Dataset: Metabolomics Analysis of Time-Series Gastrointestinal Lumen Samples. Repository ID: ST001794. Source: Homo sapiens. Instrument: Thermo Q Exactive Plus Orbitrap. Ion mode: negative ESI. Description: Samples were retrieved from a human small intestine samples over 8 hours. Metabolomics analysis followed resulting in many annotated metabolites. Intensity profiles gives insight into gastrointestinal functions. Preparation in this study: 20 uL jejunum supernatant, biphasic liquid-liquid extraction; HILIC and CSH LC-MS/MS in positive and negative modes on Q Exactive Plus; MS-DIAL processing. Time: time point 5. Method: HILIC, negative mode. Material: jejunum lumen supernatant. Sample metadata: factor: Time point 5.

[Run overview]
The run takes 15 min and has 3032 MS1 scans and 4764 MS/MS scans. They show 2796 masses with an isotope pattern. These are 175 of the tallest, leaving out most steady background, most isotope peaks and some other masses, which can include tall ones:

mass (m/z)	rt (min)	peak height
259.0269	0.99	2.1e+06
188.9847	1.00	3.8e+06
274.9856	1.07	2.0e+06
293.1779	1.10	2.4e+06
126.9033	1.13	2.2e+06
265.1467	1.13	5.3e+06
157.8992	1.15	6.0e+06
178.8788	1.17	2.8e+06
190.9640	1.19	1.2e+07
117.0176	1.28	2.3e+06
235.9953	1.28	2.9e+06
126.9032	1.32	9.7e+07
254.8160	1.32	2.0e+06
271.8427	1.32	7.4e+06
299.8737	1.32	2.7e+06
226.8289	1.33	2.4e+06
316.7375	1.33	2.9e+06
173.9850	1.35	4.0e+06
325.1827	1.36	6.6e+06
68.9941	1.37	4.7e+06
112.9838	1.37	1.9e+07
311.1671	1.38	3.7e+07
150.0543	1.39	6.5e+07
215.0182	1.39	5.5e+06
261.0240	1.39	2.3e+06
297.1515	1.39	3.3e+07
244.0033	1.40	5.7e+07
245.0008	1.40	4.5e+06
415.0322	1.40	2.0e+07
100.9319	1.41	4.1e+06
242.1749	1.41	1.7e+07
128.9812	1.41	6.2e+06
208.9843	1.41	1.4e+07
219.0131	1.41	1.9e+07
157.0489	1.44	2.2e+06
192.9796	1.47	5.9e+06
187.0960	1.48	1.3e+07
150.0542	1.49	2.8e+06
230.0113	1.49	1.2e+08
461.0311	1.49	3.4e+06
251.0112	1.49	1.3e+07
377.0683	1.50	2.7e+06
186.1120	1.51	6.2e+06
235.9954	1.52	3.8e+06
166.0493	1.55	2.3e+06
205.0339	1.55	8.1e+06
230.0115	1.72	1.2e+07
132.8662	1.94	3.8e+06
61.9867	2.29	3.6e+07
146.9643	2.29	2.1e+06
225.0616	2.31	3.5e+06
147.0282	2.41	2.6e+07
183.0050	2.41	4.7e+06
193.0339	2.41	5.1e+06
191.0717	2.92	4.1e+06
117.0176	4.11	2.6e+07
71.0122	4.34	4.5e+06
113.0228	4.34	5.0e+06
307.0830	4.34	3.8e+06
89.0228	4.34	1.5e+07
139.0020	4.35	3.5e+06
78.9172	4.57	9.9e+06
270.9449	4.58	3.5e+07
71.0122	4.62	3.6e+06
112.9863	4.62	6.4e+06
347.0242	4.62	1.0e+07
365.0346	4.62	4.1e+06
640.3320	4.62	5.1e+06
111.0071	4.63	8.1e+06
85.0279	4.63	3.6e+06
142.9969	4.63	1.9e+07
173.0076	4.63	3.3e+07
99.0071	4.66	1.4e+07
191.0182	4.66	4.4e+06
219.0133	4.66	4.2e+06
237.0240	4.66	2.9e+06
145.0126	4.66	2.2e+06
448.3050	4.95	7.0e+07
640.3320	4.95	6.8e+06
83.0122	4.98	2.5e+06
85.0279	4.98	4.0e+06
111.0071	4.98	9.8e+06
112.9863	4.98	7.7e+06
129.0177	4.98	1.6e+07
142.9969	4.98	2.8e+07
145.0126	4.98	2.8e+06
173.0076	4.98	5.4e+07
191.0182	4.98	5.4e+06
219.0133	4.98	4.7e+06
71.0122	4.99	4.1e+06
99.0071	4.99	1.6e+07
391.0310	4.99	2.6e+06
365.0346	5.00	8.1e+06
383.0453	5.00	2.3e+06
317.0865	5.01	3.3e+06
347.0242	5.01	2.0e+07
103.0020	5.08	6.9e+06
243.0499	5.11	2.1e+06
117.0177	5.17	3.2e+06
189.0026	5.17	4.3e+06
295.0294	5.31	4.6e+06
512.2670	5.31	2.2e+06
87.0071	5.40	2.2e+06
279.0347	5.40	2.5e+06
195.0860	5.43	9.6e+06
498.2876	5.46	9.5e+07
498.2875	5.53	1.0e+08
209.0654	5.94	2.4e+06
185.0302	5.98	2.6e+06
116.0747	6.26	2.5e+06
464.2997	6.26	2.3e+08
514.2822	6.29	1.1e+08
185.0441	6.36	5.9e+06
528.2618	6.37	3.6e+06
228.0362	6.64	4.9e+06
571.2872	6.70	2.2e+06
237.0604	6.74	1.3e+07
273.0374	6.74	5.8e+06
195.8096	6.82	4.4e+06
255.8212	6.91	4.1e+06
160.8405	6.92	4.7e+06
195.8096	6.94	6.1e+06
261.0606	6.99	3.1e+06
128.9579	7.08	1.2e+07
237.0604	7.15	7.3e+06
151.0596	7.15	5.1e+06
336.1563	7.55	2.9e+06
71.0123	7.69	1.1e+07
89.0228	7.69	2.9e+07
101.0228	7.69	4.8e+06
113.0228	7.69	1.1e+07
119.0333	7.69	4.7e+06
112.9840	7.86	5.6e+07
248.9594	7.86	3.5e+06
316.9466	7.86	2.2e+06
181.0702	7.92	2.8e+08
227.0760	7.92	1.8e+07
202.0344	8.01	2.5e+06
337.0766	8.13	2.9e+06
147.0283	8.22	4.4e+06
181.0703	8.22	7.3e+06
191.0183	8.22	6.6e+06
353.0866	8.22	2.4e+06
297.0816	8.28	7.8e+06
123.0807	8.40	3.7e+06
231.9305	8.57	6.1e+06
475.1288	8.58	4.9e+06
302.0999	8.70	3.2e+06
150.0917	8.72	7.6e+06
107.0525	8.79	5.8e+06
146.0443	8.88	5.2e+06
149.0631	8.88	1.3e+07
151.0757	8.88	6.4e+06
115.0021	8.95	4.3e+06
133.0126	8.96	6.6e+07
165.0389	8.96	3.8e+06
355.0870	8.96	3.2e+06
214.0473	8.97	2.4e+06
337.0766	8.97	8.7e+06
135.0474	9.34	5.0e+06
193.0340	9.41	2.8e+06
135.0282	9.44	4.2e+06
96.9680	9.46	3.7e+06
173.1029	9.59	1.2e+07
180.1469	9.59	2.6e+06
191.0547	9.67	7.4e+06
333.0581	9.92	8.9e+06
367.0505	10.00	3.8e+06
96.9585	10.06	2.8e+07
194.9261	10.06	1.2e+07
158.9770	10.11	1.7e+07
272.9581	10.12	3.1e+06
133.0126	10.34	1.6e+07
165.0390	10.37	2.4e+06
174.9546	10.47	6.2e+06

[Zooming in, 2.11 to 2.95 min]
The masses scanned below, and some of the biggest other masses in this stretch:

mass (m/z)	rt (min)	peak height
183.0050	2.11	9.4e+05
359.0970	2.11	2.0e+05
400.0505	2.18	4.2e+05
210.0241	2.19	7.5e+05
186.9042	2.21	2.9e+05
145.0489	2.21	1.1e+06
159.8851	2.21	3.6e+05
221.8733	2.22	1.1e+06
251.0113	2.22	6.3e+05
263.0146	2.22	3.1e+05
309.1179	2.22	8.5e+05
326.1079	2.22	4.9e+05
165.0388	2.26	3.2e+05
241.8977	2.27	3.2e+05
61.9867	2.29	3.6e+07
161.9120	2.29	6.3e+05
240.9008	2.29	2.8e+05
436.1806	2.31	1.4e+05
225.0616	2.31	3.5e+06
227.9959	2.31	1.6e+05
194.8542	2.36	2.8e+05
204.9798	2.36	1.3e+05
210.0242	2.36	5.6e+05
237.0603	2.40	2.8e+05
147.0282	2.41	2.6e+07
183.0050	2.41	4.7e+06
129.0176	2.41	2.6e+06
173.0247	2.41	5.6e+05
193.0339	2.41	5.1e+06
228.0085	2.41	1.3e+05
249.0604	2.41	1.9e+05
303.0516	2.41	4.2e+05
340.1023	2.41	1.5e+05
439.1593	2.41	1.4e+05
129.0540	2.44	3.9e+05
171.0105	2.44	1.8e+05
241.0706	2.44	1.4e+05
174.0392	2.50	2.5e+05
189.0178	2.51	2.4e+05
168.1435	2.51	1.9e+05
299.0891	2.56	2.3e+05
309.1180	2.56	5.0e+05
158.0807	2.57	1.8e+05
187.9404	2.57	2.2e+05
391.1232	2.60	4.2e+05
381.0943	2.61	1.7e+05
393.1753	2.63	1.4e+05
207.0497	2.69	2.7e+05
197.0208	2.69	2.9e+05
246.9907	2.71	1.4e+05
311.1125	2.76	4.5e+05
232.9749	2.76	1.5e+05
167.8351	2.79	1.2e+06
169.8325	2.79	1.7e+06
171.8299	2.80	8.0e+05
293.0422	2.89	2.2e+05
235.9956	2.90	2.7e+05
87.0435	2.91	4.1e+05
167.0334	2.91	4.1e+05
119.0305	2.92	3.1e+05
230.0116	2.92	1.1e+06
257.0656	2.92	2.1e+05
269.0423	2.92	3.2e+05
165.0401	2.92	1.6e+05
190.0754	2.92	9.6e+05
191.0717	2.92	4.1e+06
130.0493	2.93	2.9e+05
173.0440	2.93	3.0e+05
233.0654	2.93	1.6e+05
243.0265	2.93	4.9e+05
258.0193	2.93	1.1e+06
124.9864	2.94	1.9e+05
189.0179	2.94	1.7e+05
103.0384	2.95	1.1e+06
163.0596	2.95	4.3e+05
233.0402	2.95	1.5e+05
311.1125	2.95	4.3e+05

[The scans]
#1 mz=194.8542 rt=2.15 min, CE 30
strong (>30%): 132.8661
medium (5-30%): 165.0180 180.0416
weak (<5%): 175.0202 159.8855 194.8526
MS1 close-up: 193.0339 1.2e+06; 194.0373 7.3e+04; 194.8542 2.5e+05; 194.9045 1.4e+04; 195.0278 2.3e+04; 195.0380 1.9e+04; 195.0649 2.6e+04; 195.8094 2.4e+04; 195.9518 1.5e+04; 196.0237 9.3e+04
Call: Likely inorganic or metal-containing ion. A better scan would help confirm this. Confidence 0.78.

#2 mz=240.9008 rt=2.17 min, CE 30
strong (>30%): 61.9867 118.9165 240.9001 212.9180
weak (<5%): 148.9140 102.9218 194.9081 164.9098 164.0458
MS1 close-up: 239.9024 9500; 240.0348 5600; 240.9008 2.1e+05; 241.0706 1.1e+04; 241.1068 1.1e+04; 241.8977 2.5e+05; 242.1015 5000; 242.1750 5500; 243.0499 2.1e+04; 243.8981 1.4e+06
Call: Likely inorganic or metal-containing ion. Confidence 0.80.

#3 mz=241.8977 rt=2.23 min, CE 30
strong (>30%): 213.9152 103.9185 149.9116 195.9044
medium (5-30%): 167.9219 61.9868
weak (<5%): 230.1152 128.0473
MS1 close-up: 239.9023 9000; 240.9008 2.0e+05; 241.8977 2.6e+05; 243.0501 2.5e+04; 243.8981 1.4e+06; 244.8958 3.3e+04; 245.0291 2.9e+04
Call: Likely inorganic or metal-containing ion. Confidence 0.80.

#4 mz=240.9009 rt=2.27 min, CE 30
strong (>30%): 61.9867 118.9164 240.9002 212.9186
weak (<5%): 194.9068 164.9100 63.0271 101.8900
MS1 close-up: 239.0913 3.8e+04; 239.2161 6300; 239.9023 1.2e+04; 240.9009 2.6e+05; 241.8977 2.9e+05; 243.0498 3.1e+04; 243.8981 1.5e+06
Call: Likely inorganic or metal-containing ion. Confidence 0.80.

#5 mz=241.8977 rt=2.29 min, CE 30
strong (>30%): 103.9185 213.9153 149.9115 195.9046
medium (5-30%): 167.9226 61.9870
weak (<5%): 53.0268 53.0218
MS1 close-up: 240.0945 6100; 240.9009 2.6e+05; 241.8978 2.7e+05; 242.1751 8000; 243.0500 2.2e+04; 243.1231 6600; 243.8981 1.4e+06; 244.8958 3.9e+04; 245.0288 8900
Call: Likely inorganic or metal-containing ion. Confidence 0.80.

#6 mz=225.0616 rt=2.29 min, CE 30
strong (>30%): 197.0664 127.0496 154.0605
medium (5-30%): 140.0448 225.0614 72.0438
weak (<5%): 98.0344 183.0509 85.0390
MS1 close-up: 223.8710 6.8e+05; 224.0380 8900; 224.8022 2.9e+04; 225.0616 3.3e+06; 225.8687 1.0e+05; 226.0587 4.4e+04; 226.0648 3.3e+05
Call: Ion formula C8H9N4O4-; adduct and structure open. Confidence 1.00.
Peak formulas, by exact mass:
- 225.0614: C8H9N4O4- precursor
- 197.0664: C7H9N4O3- (loss of CO)
- 154.0605: C6H8N3O2- (loss of C2HNO2)
- 140.0448: C5H6N3O2- (loss of C3H3NO2)
- 127.0496: C5H7N2O2- (loss of C3H2N2O2)
- 72.0438: C3H6NO-

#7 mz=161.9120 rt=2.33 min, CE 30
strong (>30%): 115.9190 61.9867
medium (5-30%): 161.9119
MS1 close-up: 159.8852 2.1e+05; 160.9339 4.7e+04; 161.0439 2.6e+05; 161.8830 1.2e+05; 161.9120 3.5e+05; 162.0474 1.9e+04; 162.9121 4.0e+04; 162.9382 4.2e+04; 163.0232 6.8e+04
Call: Likely inorganic or metal-containing ion. Confidence 0.65.

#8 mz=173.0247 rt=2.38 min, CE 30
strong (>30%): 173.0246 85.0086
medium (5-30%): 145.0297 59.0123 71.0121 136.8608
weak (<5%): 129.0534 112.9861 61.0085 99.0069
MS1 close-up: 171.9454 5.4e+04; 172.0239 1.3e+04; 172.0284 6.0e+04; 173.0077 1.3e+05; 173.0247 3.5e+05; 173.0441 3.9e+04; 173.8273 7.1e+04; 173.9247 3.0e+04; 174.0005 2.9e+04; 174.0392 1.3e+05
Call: Precursor loses CO to 145.0297. By mass alone: 71.0121 C3H3O2-, 59.0123 C2H3O2-.

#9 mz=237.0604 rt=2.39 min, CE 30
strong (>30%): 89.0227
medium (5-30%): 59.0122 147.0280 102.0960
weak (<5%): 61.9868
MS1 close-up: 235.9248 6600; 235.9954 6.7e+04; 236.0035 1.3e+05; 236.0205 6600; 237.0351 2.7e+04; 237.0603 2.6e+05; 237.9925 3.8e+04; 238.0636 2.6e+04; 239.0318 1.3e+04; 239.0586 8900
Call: Ion formula probably C8H13O8-. Confidence 0.83.
Peak formulas, by exact mass:
- 147.0280: C5H7O5- (loss of C3H6O3)
- 89.0227: C3H5O3-
- 59.0122: C2H3O2-

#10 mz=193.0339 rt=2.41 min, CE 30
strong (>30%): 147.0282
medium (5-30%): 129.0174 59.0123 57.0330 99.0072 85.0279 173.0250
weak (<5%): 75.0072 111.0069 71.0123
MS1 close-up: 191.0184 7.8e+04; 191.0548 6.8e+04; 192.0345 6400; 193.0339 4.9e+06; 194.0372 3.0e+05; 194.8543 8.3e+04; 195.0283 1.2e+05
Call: Level 2: Ribono-1,4-lactone | C5H8O5 | [M+HCOO]- | O=C1OC(CO)C(O)C1O.
Peak formulas, by exact mass:
- 147.0282: C5H7O5- (loss of CH2O2)
- 129.0174: C5H5O4- (loss of CH2O2 + H2O)
- 111.0069: C5H3O3-
- 99.0072: C4H3O3- (loss of C2H6O4)
- 85.0279: C4H5O2-
- 75.0072: C2H3O3-
- 71.0123: C3H3O2-
- 59.0123: C2H3O2- acetate or sugar cross-ring ion
- 57.0330: C3H5O-

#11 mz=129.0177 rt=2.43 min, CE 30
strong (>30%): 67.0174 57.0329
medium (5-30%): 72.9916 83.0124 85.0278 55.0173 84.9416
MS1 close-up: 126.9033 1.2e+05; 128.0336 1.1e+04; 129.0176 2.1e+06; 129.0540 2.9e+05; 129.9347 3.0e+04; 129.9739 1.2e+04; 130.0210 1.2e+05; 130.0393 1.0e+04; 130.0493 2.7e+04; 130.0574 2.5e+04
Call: Ion formula C5H5O4-; adduct and structure open. Confidence 1.00.
Peak formulas, by exact mass:
- 85.0278: C4H5O2- (loss of CO2)
- 83.0124: C4H3O2- (loss of CH2O2)
- 72.9916: C2HO3- (loss of C3H4O)
- 67.0174: C4H3O- (loss of CH2O3)
- 57.0329: C3H5O- (loss of C2O3)
- 55.0173: C3H3O- (loss of C2H2O3)

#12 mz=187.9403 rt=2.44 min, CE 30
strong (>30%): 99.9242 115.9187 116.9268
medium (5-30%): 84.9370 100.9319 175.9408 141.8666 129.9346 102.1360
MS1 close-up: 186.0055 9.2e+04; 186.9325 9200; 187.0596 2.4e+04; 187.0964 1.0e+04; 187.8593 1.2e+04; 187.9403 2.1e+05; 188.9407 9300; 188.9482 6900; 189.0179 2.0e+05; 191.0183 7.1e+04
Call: Likely inorganic or metal-containing ion. Confidence 0.80.

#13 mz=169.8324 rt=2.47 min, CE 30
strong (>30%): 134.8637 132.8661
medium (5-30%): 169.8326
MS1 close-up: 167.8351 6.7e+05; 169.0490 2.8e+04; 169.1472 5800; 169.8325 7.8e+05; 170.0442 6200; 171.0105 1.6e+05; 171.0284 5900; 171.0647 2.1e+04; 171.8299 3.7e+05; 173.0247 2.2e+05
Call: Likely inorganic or metal-containing ion. A better scan would help confirm this. Confidence 0.78.

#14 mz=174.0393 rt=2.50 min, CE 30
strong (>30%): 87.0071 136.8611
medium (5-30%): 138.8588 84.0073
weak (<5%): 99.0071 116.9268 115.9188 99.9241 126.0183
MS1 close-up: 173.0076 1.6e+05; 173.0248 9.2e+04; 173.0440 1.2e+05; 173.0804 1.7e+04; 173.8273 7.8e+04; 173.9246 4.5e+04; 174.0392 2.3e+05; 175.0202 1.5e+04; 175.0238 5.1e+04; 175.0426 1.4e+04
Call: Ion formula probably C6H8NO5-. Confidence 0.67.
Peak formulas, by exact mass:
- 99.0071: C4H3O3- (loss of C2H5NO2)
- 87.0071: C3H3O3- (loss of C3H5NO2)
- 84.0073: C3H2NO2- (loss of C3H6O3)

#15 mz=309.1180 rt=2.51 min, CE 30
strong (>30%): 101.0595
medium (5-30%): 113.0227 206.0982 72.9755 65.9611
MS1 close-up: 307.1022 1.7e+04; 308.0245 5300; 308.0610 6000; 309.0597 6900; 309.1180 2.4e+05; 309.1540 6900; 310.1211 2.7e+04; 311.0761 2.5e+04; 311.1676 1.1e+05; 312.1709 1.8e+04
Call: Formula candidates: C13H25O4S2-, score 0.47.

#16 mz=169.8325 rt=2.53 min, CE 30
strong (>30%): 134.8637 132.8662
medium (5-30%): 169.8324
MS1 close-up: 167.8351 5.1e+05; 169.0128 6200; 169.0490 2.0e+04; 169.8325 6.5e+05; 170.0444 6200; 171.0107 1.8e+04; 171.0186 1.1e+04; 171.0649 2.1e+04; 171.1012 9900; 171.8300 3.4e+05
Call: Likely inorganic or metal-containing ion. A better scan would help confirm this. Confidence 0.78.

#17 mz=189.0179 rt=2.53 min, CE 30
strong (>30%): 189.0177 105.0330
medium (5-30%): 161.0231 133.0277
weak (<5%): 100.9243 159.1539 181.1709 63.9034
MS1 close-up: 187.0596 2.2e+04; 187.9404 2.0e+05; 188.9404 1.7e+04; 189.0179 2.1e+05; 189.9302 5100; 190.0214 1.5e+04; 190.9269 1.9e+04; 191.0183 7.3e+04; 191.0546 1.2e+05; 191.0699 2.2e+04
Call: Ion C10H5O4-, likely [M-H]- of C10H6O4; structure open. Confidence 0.97.
Possible structures for C10H6O4 [M-H]- (probability):
- O=C1C(=O)c2ccccc2C(O)=C1O (in silico) 14%
- 5,8-Dihydroxy-1,4-naphthoquinone, O=C1C=CC(=O)c2c(O)ccc(O)c21 10%
- furo[2,3-f][1]benzofuran-4,8-diol, Oc1c2ccoc2c(O)c2ccoc12 5%
- 7-hydroxy-1-oxo-1H-isochromene-3-carbaldehyde, O=Cc1cc2ccc(O)cc2c(=O)o1 4%
- not listed 67%
Peak formulas, by exact mass:
- 189.0177: C10H5O4- precursor
- 161.0231: C9H5O3- (loss of CO)
- 133.0277: C8H5O2- (loss of C2O2)
- 105.0330: C7H5O- (loss of C3O3)

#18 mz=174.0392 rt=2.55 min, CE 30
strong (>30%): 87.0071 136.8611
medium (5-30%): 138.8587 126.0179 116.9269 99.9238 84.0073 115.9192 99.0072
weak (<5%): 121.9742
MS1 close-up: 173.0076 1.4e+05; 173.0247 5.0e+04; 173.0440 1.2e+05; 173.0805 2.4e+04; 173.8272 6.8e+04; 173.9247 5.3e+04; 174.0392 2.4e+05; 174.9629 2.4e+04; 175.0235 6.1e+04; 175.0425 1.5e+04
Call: By mass alone: 87.0071 C3H3O3-, 84.0073 C3H2NO2-.

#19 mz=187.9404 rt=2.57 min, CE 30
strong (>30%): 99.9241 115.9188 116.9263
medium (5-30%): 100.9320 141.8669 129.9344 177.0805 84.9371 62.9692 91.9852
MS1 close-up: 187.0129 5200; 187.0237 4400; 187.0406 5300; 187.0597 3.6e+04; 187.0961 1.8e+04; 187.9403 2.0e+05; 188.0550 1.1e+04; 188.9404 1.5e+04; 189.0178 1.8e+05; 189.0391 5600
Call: Likely inorganic or metal-containing ion. Confidence 0.80.

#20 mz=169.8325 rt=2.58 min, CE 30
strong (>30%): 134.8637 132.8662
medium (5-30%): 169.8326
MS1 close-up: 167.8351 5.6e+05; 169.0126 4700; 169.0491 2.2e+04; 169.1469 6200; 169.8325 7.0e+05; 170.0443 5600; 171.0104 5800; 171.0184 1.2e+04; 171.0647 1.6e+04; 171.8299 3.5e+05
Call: Likely inorganic or metal-containing ion. A better scan would help confirm this. Confidence 0.78.

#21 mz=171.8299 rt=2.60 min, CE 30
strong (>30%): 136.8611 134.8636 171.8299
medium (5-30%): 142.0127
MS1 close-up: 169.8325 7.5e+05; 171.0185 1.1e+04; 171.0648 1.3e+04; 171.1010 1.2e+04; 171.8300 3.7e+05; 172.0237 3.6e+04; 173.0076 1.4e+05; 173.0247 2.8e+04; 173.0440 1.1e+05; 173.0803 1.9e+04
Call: Likely inorganic or metal-containing ion. A better scan would help confirm this. Confidence 0.78.

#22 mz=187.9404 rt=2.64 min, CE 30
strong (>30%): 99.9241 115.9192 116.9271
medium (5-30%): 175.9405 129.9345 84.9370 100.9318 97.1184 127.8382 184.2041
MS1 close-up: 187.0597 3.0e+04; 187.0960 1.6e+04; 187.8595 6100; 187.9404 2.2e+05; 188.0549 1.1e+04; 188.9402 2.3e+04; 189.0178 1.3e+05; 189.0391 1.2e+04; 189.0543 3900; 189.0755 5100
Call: Likely inorganic or metal-containing ion. Confidence 0.80.

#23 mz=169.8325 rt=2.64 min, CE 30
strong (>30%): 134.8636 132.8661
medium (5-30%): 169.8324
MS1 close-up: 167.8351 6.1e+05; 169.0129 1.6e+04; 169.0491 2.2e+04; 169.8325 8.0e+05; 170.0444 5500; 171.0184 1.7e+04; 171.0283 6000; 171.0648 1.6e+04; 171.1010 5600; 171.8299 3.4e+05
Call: Likely inorganic or metal-containing ion. A better scan would help confirm this. Confidence 0.78.

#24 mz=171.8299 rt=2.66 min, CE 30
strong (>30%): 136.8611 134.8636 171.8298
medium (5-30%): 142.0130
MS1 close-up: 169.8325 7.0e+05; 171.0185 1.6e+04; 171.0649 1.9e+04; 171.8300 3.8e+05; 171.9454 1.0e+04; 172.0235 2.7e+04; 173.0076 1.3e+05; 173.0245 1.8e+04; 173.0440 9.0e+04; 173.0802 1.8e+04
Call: Likely inorganic or metal-containing ion. A better scan would help confirm this. Confidence 0.78.

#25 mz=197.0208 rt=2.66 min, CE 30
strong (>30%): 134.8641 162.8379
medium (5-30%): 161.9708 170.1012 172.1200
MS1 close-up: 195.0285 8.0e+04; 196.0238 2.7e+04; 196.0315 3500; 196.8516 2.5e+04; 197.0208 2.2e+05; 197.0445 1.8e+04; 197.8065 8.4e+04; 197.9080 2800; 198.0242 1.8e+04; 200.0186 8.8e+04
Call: Likely inorganic or metal-containing ion. Confidence 0.65.

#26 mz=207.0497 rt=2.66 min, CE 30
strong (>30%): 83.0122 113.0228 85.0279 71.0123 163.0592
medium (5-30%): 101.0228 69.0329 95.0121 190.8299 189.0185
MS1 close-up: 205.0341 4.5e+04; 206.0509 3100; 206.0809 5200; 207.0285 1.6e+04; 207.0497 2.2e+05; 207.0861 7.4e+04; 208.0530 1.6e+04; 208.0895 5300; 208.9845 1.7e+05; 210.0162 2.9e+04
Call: Ion formula C7H11O7-; adduct and structure open. Confidence 1.00.
Peak formulas, by exact mass:
- 163.0592: C6H11O5- (loss of CO2)
- 113.0228: C5H5O3- (loss of C2H6O4)
- 101.0228: C4H5O3-
- 95.0121: C5H3O2-
- 85.0279: C4H5O2-
- 83.0122: C4H3O2-
- 71.0123: C3H3O2-
- 69.0329: C4H5O-

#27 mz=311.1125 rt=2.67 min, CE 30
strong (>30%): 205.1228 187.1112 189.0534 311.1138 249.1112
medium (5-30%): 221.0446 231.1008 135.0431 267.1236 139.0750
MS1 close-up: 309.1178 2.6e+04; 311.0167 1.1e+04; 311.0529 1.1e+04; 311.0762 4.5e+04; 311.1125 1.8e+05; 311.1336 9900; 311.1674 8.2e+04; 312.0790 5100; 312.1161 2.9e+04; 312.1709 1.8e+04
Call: Ion C15H19O7-, likely [M-H]- of C15H20O7; structure open. Confidence 0.72.
Peak formulas, by exact mass:
- 311.1138: C15H19O7- precursor
- 267.1236: C14H19O5- (loss of CO2)
- 249.1112: C14H17O4- (loss of CH2O3)
- 231.1008: C14H15O3- (loss of CH4O4)
- 221.0446: C11H9O5- (loss of C4H10O2)
- 205.1228: C13H17O2-
- 189.0534: C11H9O3-
- 187.1112: C13H15O-
- 139.0750: C8H11O2-
- 135.0431: C8H7O2-

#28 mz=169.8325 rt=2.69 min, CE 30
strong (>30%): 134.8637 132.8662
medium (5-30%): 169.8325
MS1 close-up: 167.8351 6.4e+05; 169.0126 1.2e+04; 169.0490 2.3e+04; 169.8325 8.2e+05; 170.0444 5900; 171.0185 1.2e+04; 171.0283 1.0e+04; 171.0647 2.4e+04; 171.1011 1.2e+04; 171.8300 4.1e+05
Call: Likely inorganic or metal-containing ion. A better scan would help confirm this. Confidence 0.78.

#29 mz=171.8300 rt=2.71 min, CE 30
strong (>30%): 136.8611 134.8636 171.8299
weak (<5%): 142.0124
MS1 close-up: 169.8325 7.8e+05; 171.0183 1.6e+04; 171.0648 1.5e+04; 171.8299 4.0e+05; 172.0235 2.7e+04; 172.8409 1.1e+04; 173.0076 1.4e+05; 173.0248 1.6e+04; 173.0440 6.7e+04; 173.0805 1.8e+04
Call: Likely inorganic or metal-containing ion. A better scan would help confirm this. Confidence 0.78.

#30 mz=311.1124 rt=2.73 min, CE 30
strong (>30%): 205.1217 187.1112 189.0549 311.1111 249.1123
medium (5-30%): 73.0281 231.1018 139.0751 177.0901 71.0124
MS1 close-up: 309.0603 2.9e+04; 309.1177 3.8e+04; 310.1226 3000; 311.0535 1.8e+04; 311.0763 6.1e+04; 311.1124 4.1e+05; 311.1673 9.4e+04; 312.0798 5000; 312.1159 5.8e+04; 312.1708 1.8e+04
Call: Ion C15H19O7-, likely [M-H]- of C15H20O7; structure open. Confidence 0.73.
Peak formulas, by exact mass:
- 311.1111: C15H19O7- precursor
- 249.1123: C14H17O4- (loss of CH2O3)
- 231.1018: C14H15O3- (loss of CH4O4)
- 205.1217: C13H17O2-
- 189.0549: C11H9O3-
- 187.1112: C13H15O-
- 177.0901: C11H13O2-
- 139.0751: C8H11O2-
- 73.0281: C3H5O2-
- 71.0124: C3H3O2-

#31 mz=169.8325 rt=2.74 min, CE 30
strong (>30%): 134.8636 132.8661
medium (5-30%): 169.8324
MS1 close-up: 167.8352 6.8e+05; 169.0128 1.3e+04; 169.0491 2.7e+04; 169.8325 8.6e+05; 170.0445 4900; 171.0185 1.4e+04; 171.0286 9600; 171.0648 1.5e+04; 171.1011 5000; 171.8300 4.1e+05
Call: Likely inorganic or metal-containing ion. A better scan would help confirm this. Confidence 0.78.

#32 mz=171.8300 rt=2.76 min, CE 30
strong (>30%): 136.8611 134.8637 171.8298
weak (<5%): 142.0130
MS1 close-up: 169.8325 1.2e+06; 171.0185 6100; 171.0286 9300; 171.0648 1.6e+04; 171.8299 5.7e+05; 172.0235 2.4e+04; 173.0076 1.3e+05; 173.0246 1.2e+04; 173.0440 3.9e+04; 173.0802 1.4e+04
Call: Likely inorganic or metal-containing ion. A better scan would help confirm this. Confidence 0.78.

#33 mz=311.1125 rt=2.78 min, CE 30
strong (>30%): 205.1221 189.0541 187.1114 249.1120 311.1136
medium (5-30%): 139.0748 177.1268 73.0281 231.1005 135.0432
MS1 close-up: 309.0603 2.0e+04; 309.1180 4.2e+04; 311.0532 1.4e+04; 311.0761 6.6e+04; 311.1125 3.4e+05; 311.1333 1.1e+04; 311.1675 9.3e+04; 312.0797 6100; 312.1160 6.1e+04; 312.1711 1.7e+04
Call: Ion C15H19O7-, likely [M-H]- of C15H20O7; structure open. Confidence 0.72.
Peak formulas, by exact mass:
- 311.1136: C15H19O7- precursor
- 249.1120: C14H17O4- (loss of CH2O3)
- 231.1005: C14H15O3- (loss of CH4O4)
- 205.1221: C13H17O2-
- 189.0541: C11H9O3-
- 187.1114: C13H15O-
- 177.1268: C12H17O-
- 139.0748: C8H11O2-
- 135.0432: C8H7O2-
- 73.0281: C3H5O2-

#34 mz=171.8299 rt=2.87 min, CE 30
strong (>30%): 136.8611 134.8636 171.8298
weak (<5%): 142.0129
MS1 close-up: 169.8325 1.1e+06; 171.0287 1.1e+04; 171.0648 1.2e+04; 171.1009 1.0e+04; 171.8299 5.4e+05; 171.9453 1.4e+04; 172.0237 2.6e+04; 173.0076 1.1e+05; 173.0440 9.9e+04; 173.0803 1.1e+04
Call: Likely inorganic or metal-containing ion. A better scan would help confirm this. Confidence 0.78.

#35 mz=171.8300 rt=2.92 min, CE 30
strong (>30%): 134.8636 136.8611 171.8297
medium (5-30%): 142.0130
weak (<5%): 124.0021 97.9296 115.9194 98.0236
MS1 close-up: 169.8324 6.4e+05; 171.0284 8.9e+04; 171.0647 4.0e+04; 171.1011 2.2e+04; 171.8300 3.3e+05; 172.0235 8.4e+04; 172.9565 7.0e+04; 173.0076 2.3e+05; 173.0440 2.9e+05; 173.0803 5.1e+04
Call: Likely inorganic or metal-containing ion. A better scan would help confirm this. Confidence 0.78.

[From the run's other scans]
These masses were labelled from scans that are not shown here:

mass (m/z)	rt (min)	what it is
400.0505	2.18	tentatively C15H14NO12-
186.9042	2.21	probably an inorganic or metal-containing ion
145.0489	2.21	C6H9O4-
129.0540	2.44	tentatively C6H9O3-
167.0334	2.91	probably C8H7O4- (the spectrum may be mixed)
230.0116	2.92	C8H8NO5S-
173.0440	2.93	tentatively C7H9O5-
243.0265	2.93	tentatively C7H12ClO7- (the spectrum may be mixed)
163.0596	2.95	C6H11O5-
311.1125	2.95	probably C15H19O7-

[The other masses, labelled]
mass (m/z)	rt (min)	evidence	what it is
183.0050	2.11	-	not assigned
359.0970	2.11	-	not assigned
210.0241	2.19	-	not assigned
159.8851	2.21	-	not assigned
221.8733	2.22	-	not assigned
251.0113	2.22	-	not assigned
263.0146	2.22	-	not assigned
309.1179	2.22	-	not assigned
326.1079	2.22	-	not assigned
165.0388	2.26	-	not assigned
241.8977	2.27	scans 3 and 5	probably an inorganic or metal-containing ion
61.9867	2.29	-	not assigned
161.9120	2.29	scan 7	probably an inorganic or metal-containing ion
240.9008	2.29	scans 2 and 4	probably an inorganic or metal-containing ion
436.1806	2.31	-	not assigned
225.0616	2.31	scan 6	C8H9N4O4-
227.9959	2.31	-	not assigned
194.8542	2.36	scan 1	probably an inorganic or metal-containing ion
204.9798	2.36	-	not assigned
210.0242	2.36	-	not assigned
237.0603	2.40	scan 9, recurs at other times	tentatively C8H13O8- (perhaps background, or a peak's tail)
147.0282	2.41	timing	probably [M-H]- of the molecule that gives 193.0339 (putatively Ribono-1,4-lactone)
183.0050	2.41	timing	probably [M+Cl]- of the molecule that gives 193.0339 (putatively Ribono-1,4-lactone)
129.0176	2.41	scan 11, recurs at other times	C5H5O4- (perhaps background, or a peak's tail)
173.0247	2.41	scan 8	not assigned
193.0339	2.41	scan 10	putatively Ribono-1,4-lactone, C5H8O5 [M+HCOO]-
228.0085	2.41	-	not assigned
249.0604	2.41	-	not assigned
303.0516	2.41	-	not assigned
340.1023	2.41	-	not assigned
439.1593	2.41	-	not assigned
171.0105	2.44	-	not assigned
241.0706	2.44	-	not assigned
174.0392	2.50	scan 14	tentatively C6H8NO5-
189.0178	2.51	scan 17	probably C10H6O4 [M-H]-
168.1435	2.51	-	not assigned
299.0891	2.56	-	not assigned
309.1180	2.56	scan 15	not assigned
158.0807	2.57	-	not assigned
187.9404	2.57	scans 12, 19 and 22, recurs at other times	probably an inorganic or metal-containing ion (perhaps background, or a peak's tail)
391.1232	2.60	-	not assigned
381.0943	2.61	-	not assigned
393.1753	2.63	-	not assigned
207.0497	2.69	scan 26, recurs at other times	C7H11O7- (perhaps background, or a peak's tail)
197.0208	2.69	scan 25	probably an inorganic or metal-containing ion
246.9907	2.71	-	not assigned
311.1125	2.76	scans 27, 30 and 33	probably C15H20O7 [M-H]-
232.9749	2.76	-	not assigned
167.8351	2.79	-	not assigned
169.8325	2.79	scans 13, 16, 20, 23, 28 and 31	probably an inorganic or metal-containing ion
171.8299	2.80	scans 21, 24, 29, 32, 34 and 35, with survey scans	probably an isotope peak of 169.8325
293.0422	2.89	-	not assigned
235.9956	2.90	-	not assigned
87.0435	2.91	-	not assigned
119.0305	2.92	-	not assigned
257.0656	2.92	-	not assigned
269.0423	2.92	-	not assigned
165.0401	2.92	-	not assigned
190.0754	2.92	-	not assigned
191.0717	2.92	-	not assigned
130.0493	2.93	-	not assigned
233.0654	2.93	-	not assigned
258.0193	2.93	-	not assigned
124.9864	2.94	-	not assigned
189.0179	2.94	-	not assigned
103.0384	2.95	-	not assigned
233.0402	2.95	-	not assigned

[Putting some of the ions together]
- At 2.41 min, 3 masses probably come from one molecule, putatively Ribono-1,4-lactone (C5H8O5): 193.0339 [M+HCOO]-, 147.0282 [M-H]- and 183.0050 [M+Cl]-.